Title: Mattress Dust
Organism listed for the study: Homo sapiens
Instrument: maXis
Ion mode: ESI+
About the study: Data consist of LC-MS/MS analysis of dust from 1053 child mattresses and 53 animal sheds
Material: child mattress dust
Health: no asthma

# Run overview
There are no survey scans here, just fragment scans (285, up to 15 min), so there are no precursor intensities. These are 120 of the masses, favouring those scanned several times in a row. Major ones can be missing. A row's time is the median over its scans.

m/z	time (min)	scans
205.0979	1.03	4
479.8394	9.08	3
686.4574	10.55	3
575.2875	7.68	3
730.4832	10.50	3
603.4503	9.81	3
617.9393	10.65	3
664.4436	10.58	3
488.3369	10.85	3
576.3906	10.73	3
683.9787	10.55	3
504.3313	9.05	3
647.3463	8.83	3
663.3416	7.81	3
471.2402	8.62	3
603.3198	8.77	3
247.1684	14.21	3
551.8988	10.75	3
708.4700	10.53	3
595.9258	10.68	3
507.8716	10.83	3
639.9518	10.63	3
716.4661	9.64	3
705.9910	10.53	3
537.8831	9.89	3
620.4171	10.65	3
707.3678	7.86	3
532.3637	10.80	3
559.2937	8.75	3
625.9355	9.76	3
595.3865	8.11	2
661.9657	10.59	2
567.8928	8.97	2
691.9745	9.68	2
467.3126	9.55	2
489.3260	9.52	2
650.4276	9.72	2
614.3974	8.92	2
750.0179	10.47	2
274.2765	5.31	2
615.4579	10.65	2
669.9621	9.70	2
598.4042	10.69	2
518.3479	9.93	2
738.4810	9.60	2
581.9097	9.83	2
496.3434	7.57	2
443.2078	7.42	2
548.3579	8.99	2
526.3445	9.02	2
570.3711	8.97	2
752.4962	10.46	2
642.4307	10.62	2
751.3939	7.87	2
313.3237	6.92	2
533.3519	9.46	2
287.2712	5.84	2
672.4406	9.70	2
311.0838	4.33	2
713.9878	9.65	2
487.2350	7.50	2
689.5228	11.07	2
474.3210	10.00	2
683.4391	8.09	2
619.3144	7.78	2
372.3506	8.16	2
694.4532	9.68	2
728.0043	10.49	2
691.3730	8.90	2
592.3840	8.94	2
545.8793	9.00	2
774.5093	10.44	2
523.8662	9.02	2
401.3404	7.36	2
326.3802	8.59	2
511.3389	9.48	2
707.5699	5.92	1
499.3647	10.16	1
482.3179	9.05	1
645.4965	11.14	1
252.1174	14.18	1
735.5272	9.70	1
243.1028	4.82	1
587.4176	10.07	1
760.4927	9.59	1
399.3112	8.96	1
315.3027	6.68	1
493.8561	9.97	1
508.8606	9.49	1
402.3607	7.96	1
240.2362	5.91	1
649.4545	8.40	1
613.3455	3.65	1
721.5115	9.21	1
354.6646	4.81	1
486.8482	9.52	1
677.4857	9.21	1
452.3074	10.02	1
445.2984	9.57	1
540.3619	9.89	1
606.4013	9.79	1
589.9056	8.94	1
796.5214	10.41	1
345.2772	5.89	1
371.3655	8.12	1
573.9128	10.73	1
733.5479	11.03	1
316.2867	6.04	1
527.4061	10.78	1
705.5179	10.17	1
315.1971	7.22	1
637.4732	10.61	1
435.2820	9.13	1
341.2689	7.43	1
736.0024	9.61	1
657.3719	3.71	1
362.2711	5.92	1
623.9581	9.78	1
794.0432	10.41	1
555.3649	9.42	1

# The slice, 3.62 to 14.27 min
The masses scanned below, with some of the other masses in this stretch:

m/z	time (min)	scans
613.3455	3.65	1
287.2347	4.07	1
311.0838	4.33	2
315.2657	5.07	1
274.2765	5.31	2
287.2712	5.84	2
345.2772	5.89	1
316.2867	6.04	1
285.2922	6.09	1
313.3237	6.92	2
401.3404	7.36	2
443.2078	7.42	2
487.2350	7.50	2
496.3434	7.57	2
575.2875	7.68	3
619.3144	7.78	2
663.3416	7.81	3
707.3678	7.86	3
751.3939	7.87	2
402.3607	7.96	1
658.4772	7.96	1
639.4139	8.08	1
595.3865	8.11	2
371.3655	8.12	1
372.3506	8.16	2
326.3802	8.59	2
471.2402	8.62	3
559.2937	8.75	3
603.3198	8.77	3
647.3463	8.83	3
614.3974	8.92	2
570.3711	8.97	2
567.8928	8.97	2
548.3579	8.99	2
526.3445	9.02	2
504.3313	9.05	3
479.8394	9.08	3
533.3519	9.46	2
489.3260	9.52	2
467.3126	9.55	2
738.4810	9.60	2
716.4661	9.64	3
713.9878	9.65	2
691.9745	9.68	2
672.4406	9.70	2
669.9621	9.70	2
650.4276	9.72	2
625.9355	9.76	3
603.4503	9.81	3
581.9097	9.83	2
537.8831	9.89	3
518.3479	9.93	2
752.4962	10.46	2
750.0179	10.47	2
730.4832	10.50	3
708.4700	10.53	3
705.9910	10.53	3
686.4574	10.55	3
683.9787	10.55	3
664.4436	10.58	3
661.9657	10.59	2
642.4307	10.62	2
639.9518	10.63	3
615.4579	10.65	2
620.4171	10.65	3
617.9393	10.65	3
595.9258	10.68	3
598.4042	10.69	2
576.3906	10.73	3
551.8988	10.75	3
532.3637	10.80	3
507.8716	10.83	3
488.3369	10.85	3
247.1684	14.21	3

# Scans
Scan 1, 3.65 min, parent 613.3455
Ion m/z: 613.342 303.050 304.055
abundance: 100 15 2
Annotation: Composition C26H54NaO14+; not identified further. Another ion of the same compound would help confirm this.

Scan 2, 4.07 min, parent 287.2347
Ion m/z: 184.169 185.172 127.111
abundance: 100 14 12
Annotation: Likely carboxymethyl-dimethyl-[3-(octanoylamino)propyl]azanium, CCCCCCCC(=O)NCCC[N+](C)(C)CC(=O)[O-] (C15H30N2O3, [M+H]+). (p = 0.82).
Chance of each structure for C15H30N2O3 [M+H]+:
- 0.82 carboxymethyl-dimethyl-[3-(octanoylamino)propyl]azanium, CCCCCCCC(=O)NCCC[N+](C)(C)CC(=O)[O-]
- 0.18 none of these
Peak formulas, by exact mass:
- m/z 127.111 C8H15O+ (*C(=O)CCCCCCC)
- m/z 184.169 C11H22NO+ (*CCCNC(=O)CCCCCCC)

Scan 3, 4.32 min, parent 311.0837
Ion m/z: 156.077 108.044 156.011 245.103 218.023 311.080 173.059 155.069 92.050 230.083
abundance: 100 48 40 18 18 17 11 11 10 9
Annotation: Likely Sulfadimethoxine, COc1cc(NS(=O)(=O)c2ccc(N)cc2)nc(OC)n1 (C12H14N4O4S, [M+H]+). (p = 0.72). Class: Benzene and substituted derivatives. A better scan would help confirm this.
Chance of each structure for C12H14N4O4S [M+H]+:
- 0.72 Sulfadimethoxine, COc1cc(NS(=O)(=O)c2ccc(N)cc2)nc(OC)n1
- 0.08 sulphamoprine, COc1cc(OC)nc(NS(=O)(=O)c2ccc(N)cc2)n1
- 0.05 Sulfadoxine, COc1ncnc(NS(=O)(=O)c2ccc(N)cc2)c1OC
- 0.15 none of these
Peak formulas, by exact mass:
- m/z 92.050 C6H6N+ (*c1ccc(N)cc1)
- m/z 108.044 C6H6NO+
- m/z 156.011 C6H6NO2S+ (*S(=O)(=O)c1ccc(N)cc1)
- m/z 156.077 C6H10N3O2+ (*Nc1cc(OC)nc(OC)n1)
- m/z 218.023 C6H8N3O4S+ (*S(=O)(=O)Nc1cc(OC)nc(OC)n1)
- m/z 245.103 C12H13N4O2+ (loss of H2O2S)
- m/z 311.080 C12H15N4O4S+ precursor

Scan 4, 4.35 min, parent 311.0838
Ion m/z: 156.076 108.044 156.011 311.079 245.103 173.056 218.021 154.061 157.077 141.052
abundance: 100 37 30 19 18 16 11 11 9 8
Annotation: Likely Sulfadimethoxine, COc1cc(NS(=O)(=O)c2ccc(N)cc2)nc(OC)n1 (C12H14N4O4S, [M+H]+). (p = 0.78). Class: Benzene and substituted derivatives.
Chance of each structure for C12H14N4O4S [M+H]+:
- 0.78 Sulfadimethoxine, COc1cc(NS(=O)(=O)c2ccc(N)cc2)nc(OC)n1
- 0.09 sulphamoprine, COc1cc(OC)nc(NS(=O)(=O)c2ccc(N)cc2)n1
- 0.05 Sulfadoxine, COc1ncnc(NS(=O)(=O)c2ccc(N)cc2)c1OC
- 0.08 none of these
Peak formulas, by exact mass:
- m/z 108.044 C6H6NO+
- m/z 154.061 C6H8N3O2+ (*Nc1cc(OC)nc(OC)n1)
- m/z 156.011 C6H6NO2S+ (*S(=O)(=O)c1ccc(N)cc1)
- m/z 156.076 C6H10N3O2+ (*Nc1cc(OC)nc(OC)n1)
- m/z 173.056 C6H9N2O4+
- m/z 245.103 C12H13N4O2+ (loss of H2O2S)
- m/z 311.079 C12H15N4O4S+ precursor

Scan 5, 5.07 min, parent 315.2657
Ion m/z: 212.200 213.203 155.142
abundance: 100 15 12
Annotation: Tentatively 2-[3-(decanoylamino)propyl-dimethylazaniumyl]acetate, CCCCCCCCCC(=O)NCCC[N+](C)(C)CC(=O)[O-] (C17H34N2O3, [M+H]+). (p = 0.54).
Chance of each structure for C17H34N2O3 [M+H]+:
- 0.54 2-[3-(decanoylamino)propyl-dimethylazaniumyl]acetate, CCCCCCCCCC(=O)NCCC[N+](C)(C)CC(=O)[O-]
- 0.46 none of these
Peak formulas, by exact mass:
- m/z 155.142 C10H19O+
- m/z 212.200 C13H26NO+

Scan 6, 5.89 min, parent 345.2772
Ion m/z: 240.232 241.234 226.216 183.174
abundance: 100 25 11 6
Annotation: Tentative composition C18H37N2O4+. (p = 0.52).
Peak formulas, by exact mass:
- m/z 183.174 C12H23O+
- m/z 226.216 C14H28NO+
- m/z 240.232 C15H30NO+

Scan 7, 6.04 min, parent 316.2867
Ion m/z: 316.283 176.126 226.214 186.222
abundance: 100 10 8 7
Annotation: Tentative composition C18H38NO3+. A better scan would help confirm this. (p = 0.76).
Peak formulas, by exact mass:
- m/z 176.126 C8H18NO3+
- m/z 186.222 C12H28N+
- m/z 226.214 C14H28NO+ (loss of C4H10O2)
- m/z 316.283 C18H38NO3+ precursor

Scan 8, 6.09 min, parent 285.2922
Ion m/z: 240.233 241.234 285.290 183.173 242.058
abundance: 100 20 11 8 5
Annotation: Likely N-[3-(Dimethylamino)propyl]dodecanamide, CCCCCCCCCCCC(=O)NCCCN(C)C or a close isomer (C17H36N2O, [M+H]+). (p = 0.90). Class: Fatty Acyls.
Peak formulas, by exact mass:
- m/z 183.173 C12H23O+
- m/z 240.233 C15H30NO+ (loss of C2H7N)
- m/z 285.290 C17H37N2O+ precursor

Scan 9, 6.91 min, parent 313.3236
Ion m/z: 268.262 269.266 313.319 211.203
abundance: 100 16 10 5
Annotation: Likely N-[3-(dimethylamino)propyl]tetradecanamide, CCCCCCCCCCCCCC(=O)NCCCN(C)C or a close isomer (C19H40N2O, [M+H]+). (p = 0.81). Class: Fatty Acyls.
Peak formulas, by exact mass:
- m/z 268.262 C17H34NO+ (loss of C2H7N)
- m/z 313.319 C19H41N2O+ precursor

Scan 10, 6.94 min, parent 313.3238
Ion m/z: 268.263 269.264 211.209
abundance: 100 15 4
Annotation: Likely N-[3-(dimethylamino)propyl]tetradecanamide, CCCCCCCCCCCCCC(=O)NCCCN(C)C or a close isomer (C19H40N2O, [M+H]+). (p = 0.81). Class: Fatty Acyls.
Peak formulas, by exact mass:
- m/z 268.263 C17H34NO+ (loss of C2H7N)

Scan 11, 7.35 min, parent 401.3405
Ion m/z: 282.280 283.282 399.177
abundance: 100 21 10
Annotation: [M+H]+ of C22H44N2O4; a weak lead is CCCCCCCCCCCCCCCC(=O)NCCN(CCO)CC(=O)O or something close to it. (p = 0.63). Class: Carboxylic acids and derivatives.
Peak formulas, by exact mass:
- m/z 282.280 C18H36NO+

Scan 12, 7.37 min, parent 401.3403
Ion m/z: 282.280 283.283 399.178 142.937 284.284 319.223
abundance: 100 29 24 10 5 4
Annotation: C22H45N2O4+; most likely C22H44N2O4 as [M+H]+. No structure assigned. A better scan would help confirm this. (p = 0.76).
Chance of each structure for C22H44N2O4 [M+H]+:
- 0.38 CCCCCCCCCCCCCCCC(=O)NCCN(CCO)CC(=O)O
- 0.62 none of these
Peak formulas, by exact mass:
- m/z 282.280 C18H36NO+

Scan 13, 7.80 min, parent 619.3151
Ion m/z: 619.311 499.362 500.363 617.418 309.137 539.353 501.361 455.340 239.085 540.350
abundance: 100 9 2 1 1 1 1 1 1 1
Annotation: Candidate ion formulas, none certain: C27H53N2NaO8PS+, score 0.14.

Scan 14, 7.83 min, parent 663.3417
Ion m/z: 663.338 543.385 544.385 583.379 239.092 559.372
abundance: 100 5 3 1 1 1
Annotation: Candidate ion formulas, none certain: C39H52O7P+, score 0.12.

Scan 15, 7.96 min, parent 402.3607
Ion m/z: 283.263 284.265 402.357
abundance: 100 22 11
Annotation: Tentative composition C23H48NO4+. (p = 0.63).
Chance of each structure for C23H48NO4 [M]+:
- 0.47 2-hexadecanoyloxyethyl-bis(2-hydroxyethyl)-methylazanium, CCCCCCCCCCCCCCCC(=O)OCC[N+](C)(CCO)CCO
- 0.53 none of these
Peak formulas, by exact mass:
- m/z 283.263 C18H35O2+
- m/z 402.357 C23H48NO4+ precursor

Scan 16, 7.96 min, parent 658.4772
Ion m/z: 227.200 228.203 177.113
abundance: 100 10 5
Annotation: Tentative composition C32H68NO12+. Another ion of the same compound would help confirm this. (p = 0.64).
Peak formulas, by exact mass:
- m/z 227.200 C14H27O2+

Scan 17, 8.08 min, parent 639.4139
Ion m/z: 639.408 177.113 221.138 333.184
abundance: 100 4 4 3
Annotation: Likely Nonoxynol-9, CCCCCCCCCc1ccc(OCCOCCOCCOCCOCCOCCOCCOCCOCCO)cc1 (C33H60O10, [M+Na]+). A better scan would help confirm this. (p = 0.76).
Chance of each structure for C33H60O10 [M+Na]+:
- 0.76 Nonoxynol-9, CCCCCCCCCc1ccc(OCCOCCOCCOCCOCCOCCOCCOCCOCCO)cc1
- 0.24 none of these
Peak formulas, by exact mass:
- m/z 221.138 C10H21O5+ (*CCOCCOCCOCCOCCO)
- m/z 639.408 C33H60NaO10+ precursor

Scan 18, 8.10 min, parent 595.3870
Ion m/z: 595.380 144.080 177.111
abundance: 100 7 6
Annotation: Tentative composition C33H55O9+. A better scan would help confirm this.

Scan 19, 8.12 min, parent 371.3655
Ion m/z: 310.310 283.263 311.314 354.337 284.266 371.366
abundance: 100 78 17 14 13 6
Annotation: C22H47N2O2+; most likely C22H46N2O2 as [M+H]+. No structure assigned. (p = 0.98).
Peak formulas, by exact mass:
- m/z 283.263 C18H35O2+ (loss of C4H12N2)
- m/z 310.310 C20H40NO+ (loss of C2H7NO)
- m/z 354.337 C22H44NO2+ (loss of NH3)
- m/z 371.366 C22H47N2O2+ precursor

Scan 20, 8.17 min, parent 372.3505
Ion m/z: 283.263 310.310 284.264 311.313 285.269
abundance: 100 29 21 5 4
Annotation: C22H46NO3+; most likely C22H45NO3 as [M+H]+. No structure assigned. (p = 0.82).
Chance of each structure for C22H46NO3 [M]+:
- 0.11 2-hexadecanoyloxyethyl-(2-hydroxyethyl)-dimethylazanium, CCCCCCCCCCCCCCCC(=O)OCC[N+](C)(C)CCO
- 0.89 none of these
Peak formulas, by exact mass:
- m/z 283.263 C18H35O2+ (loss of C4H11NO)
- m/z 310.310 C20H40NO+ (loss of C2H6O2)

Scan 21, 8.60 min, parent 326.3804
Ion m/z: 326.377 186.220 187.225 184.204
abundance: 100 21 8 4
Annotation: Likely Didecyl-dimethylammonium, CCCCCCCCCC[N+](C)(C)CCCCCCCCCC or a close isomer (C22H48N, [M]+). (p = 0.89). Class: Organonitrogen compounds. A better scan would help confirm this.
Peak formulas, by exact mass:
- m/z 184.204 C12H26N+
- m/z 186.220 C12H28N+
- m/z 326.377 C22H48N+ precursor

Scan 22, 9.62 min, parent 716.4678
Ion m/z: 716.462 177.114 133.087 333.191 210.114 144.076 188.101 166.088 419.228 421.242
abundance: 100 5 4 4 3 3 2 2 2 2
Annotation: Tentative composition C34H70NO12S+. A better scan would help confirm this. (p = 0.71).
Peak formulas, by exact mass:
- m/z 421.242 C20H37O9+
- m/z 716.462 C34H70NO12S+ precursor

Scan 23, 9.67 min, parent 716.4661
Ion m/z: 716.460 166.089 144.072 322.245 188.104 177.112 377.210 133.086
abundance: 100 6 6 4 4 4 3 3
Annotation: Tentative composition C34H70NO12S+. A better scan would help confirm this. (p = 0.71)

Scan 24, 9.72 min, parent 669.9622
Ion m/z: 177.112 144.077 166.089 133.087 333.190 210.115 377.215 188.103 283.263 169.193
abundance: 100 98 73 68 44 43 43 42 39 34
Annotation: Low-mass fragments fit 169.193 C12H25+.

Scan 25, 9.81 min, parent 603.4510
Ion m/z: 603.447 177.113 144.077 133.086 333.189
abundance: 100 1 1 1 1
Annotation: C31H64NaO9+; most likely C31H64O9 as [M+Na]+. No structure assigned. A better scan would help confirm this. (p = 0.73).
Chance of each structure for C31H64O9 [M+Na]+:
- 0.20 CCCCCCCCCCCCCCCOCCOCCOCCOCCOCCOCCOCCOCCO
- 0.12 CCCCCCCCCCCCCOCCOCCOCCOCCOCCOCCOCCOCCOCC
- 0.03 CCCCCCCCCCCCOCC(C)OCC(C)OCC(C)OCCOCCOCCOCCOCCO
- 0.65 none of these

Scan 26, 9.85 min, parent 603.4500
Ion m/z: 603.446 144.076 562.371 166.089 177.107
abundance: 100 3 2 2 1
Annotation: Tentative composition C31H64NaO9+. A better scan would help confirm this.

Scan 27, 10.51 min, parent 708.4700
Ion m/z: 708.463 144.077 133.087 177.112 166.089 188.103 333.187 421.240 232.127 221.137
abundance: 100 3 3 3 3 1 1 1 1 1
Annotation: Candidate ion formulas, none certain: C36H70NO10S+, score 0.14.

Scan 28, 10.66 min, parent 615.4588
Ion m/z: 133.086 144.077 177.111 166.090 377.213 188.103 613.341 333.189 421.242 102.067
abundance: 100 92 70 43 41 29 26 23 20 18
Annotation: Tentative composition C36H64NaO6+. A better scan would help confirm this. (p = 0.87)

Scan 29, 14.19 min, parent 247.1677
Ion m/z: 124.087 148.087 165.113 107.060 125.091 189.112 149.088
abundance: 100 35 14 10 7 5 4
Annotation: Tentative composition C12H19N6+. (p = 0.74).
Peak formulas, by exact mass:
- m/z 107.060 C6H7N2+
- m/z 124.087 C6H10N3+
- m/z 148.087 C8H10N3+ (loss of C4H9N3)
- m/z 165.113 C8H13N4+ (loss of C4H6N2)
- m/z 189.112 C10H13N4+ (loss of C2H6N2)

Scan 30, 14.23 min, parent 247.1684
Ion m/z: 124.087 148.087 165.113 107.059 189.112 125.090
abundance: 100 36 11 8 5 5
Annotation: Tentative composition C12H19N6+. (p = 0.74).
Peak formulas, by exact mass:
- m/z 107.059 C6H7N2+
- m/z 124.087 C6H10N3+
- m/z 148.087 C8H10N3+ (loss of C4H9N3)
- m/z 165.113 C8H13N4+ (loss of C4H6N2)
- m/z 189.112 C10H13N4+ (loss of C2H6N2)

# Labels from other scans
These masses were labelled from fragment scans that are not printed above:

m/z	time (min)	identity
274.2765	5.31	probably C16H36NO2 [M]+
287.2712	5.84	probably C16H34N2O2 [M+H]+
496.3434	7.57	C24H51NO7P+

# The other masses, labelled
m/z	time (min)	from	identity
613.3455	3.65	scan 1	probably C26H54NaO14+
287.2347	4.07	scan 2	likely carboxymethyl-dimethyl-[3-(octanoylamino)propyl]azanium, C15H30N2O3 [M+H]+, usually a lab contaminant
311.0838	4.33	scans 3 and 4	likely Sulfadimethoxine, C12H14N4O4S [M+H]+, often an added standard
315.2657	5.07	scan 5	tentatively 2-[3-(decanoylamino)propyl-dimethylazaniumyl]acetate, C17H34N2O3 [M+H]+, usually a lab contaminant
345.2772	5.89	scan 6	tentatively C18H37N2O4+
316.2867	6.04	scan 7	tentatively C18H38NO3+
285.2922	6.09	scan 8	likely N-[3-(Dimethylamino)propyl]dodecanamide or an isomer, C17H36N2O [M+H]+, usually a lab contaminant
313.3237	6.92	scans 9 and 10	likely N-[3-(dimethylamino)propyl]tetradecanamide or an isomer, C19H40N2O [M+H]+, usually a lab contaminant
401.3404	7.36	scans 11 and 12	tentatively CCCCCCCCCCCCCCCC(=O)NCCN(CCO)CC(=O)O or an isomer, C22H44N2O4 [M+H]+, usually a lab contaminant
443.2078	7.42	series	probably a PEG-type polymer or detergent, in a series with steps of C2H4O
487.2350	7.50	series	probably a PEG-type polymer or detergent, in a series with steps of C2H4O
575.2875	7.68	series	probably a PEG-type polymer or detergent, in a series with steps of C2H4O
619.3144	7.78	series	probably a PEG-type polymer or detergent, in a series with steps of C2H4O
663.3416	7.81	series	probably a PEG-type polymer or detergent, in a series with steps of C2H4O
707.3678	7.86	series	probably a PEG-type polymer or detergent, in a series with steps of C2H4O
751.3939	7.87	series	probably a PEG-type polymer or detergent, in a series with steps of C2H4O
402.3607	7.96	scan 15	tentatively C23H48NO4+
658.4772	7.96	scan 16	tentatively C32H68NO12+
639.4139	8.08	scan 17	likely Nonoxynol-9, C33H60O10 [M+Na]+, usually a lab contaminant
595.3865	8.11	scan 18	tentatively C33H55O9+, in a PEG-type series, so probably a contaminant
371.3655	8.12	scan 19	probably C22H46N2O2 [M+H]+
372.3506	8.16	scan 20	probably C22H45NO3 [M+H]+
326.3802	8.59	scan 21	likely Didecyl-dimethylammonium or an isomer, C22H48N [M]+, usually a lab contaminant
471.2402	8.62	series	probably a PEG-type polymer or detergent, in a series with steps of C2H4O
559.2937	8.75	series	probably a PEG-type polymer or detergent, in a series with steps of C2H4O
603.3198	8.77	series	probably a PEG-type polymer or detergent, in a series with steps of C2H4O
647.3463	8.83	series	probably a PEG-type polymer or detergent, in a series with steps of C2H4O
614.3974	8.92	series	probably a PEG-type polymer or detergent, in a series with steps of C2H4O
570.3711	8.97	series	probably a PEG-type polymer or detergent, in a series with steps of C2H4O
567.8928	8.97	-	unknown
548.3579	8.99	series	probably a PEG-type polymer or detergent, in a series with steps of C2H4O
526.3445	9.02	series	probably a PEG-type polymer or detergent, in a series with steps of C2H4O
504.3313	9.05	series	probably a PEG-type polymer or detergent, in a series with steps of C2H4O
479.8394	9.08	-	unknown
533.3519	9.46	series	probably a PEG-type polymer or detergent, in a series with steps of C2H4O
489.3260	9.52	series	probably a PEG-type polymer or detergent, in a series with steps of C2H4O
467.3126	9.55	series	probably a PEG-type polymer or detergent, in a series with steps of C2H4O
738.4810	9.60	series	probably a PEG-type polymer or detergent, in a series with steps of C2H4O
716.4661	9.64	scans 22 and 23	tentatively C34H70NO12S+, in a PEG-type series, so probably a contaminant
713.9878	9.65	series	probably a PEG-type polymer or detergent, in a series with steps of C2H4O
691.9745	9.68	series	probably a PEG-type polymer or detergent, in a series with steps of C2H4O
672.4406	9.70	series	probably a PEG-type polymer or detergent, in a series with steps of C2H4O
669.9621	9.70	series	probably a PEG-type polymer or detergent, in a series with steps of C2H4O
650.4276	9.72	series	probably a PEG-type polymer or detergent, in a series with steps of C2H4O
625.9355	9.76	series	probably a PEG-type polymer or detergent, in a series with steps of C2H4O
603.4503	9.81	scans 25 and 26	probably C31H64O9 [M+Na]+
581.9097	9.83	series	probably a PEG-type polymer or detergent, in a series with steps of C2H4O
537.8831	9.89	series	probably a PEG-type polymer or detergent, in a series with steps of C2H4O
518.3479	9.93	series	probably a PEG-type polymer or detergent, in a series with steps of C2H4O
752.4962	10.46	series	probably a PEG-type polymer or detergent, in a series with steps of C2H4O
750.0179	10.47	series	probably a PEG-type polymer or detergent, in a series with steps of C2H4O
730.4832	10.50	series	probably a PEG-type polymer or detergent, in a series with steps of C2H4O
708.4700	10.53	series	probably a PEG-type polymer or detergent, in a series with steps of C2H4O
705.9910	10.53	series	probably a PEG-type polymer or detergent, in a series with steps of C2H4O
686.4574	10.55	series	probably a PEG-type polymer or detergent, in a series with steps of C2H4O
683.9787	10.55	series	probably a PEG-type polymer or detergent, in a series with steps of C2H4O
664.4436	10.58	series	probably a PEG-type polymer or detergent, in a series with steps of C2H4O
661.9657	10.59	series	probably a PEG-type polymer or detergent, in a series with steps of C2H4O
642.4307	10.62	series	probably a PEG-type polymer or detergent, in a series with steps of C2H4O
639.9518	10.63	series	probably a PEG-type polymer or detergent, in a series with steps of C2H4O
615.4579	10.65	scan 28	tentatively C36H64NaO6+, in a PEG-type series, so probably a contaminant
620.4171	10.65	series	probably a PEG-type polymer or detergent, in a series with steps of C2H4O
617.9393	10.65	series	probably a PEG-type polymer or detergent, in a series with steps of C2H4O
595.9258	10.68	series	probably a PEG-type polymer or detergent, in a series with steps of C2H4O
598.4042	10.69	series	probably a PEG-type polymer or detergent, in a series with steps of C2H4O
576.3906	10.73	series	probably a PEG-type polymer or detergent, in a series with steps of C2H4O
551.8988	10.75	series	probably a PEG-type polymer or detergent, in a series with steps of C2H4O
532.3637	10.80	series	probably a PEG-type polymer or detergent, in a series with steps of C2H4O
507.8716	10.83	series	probably a PEG-type polymer or detergent, in a series with steps of C2H4O
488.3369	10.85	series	probably a PEG-type polymer or detergent, in a series with steps of C2H4O
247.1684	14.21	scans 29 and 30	tentatively C12H19N6+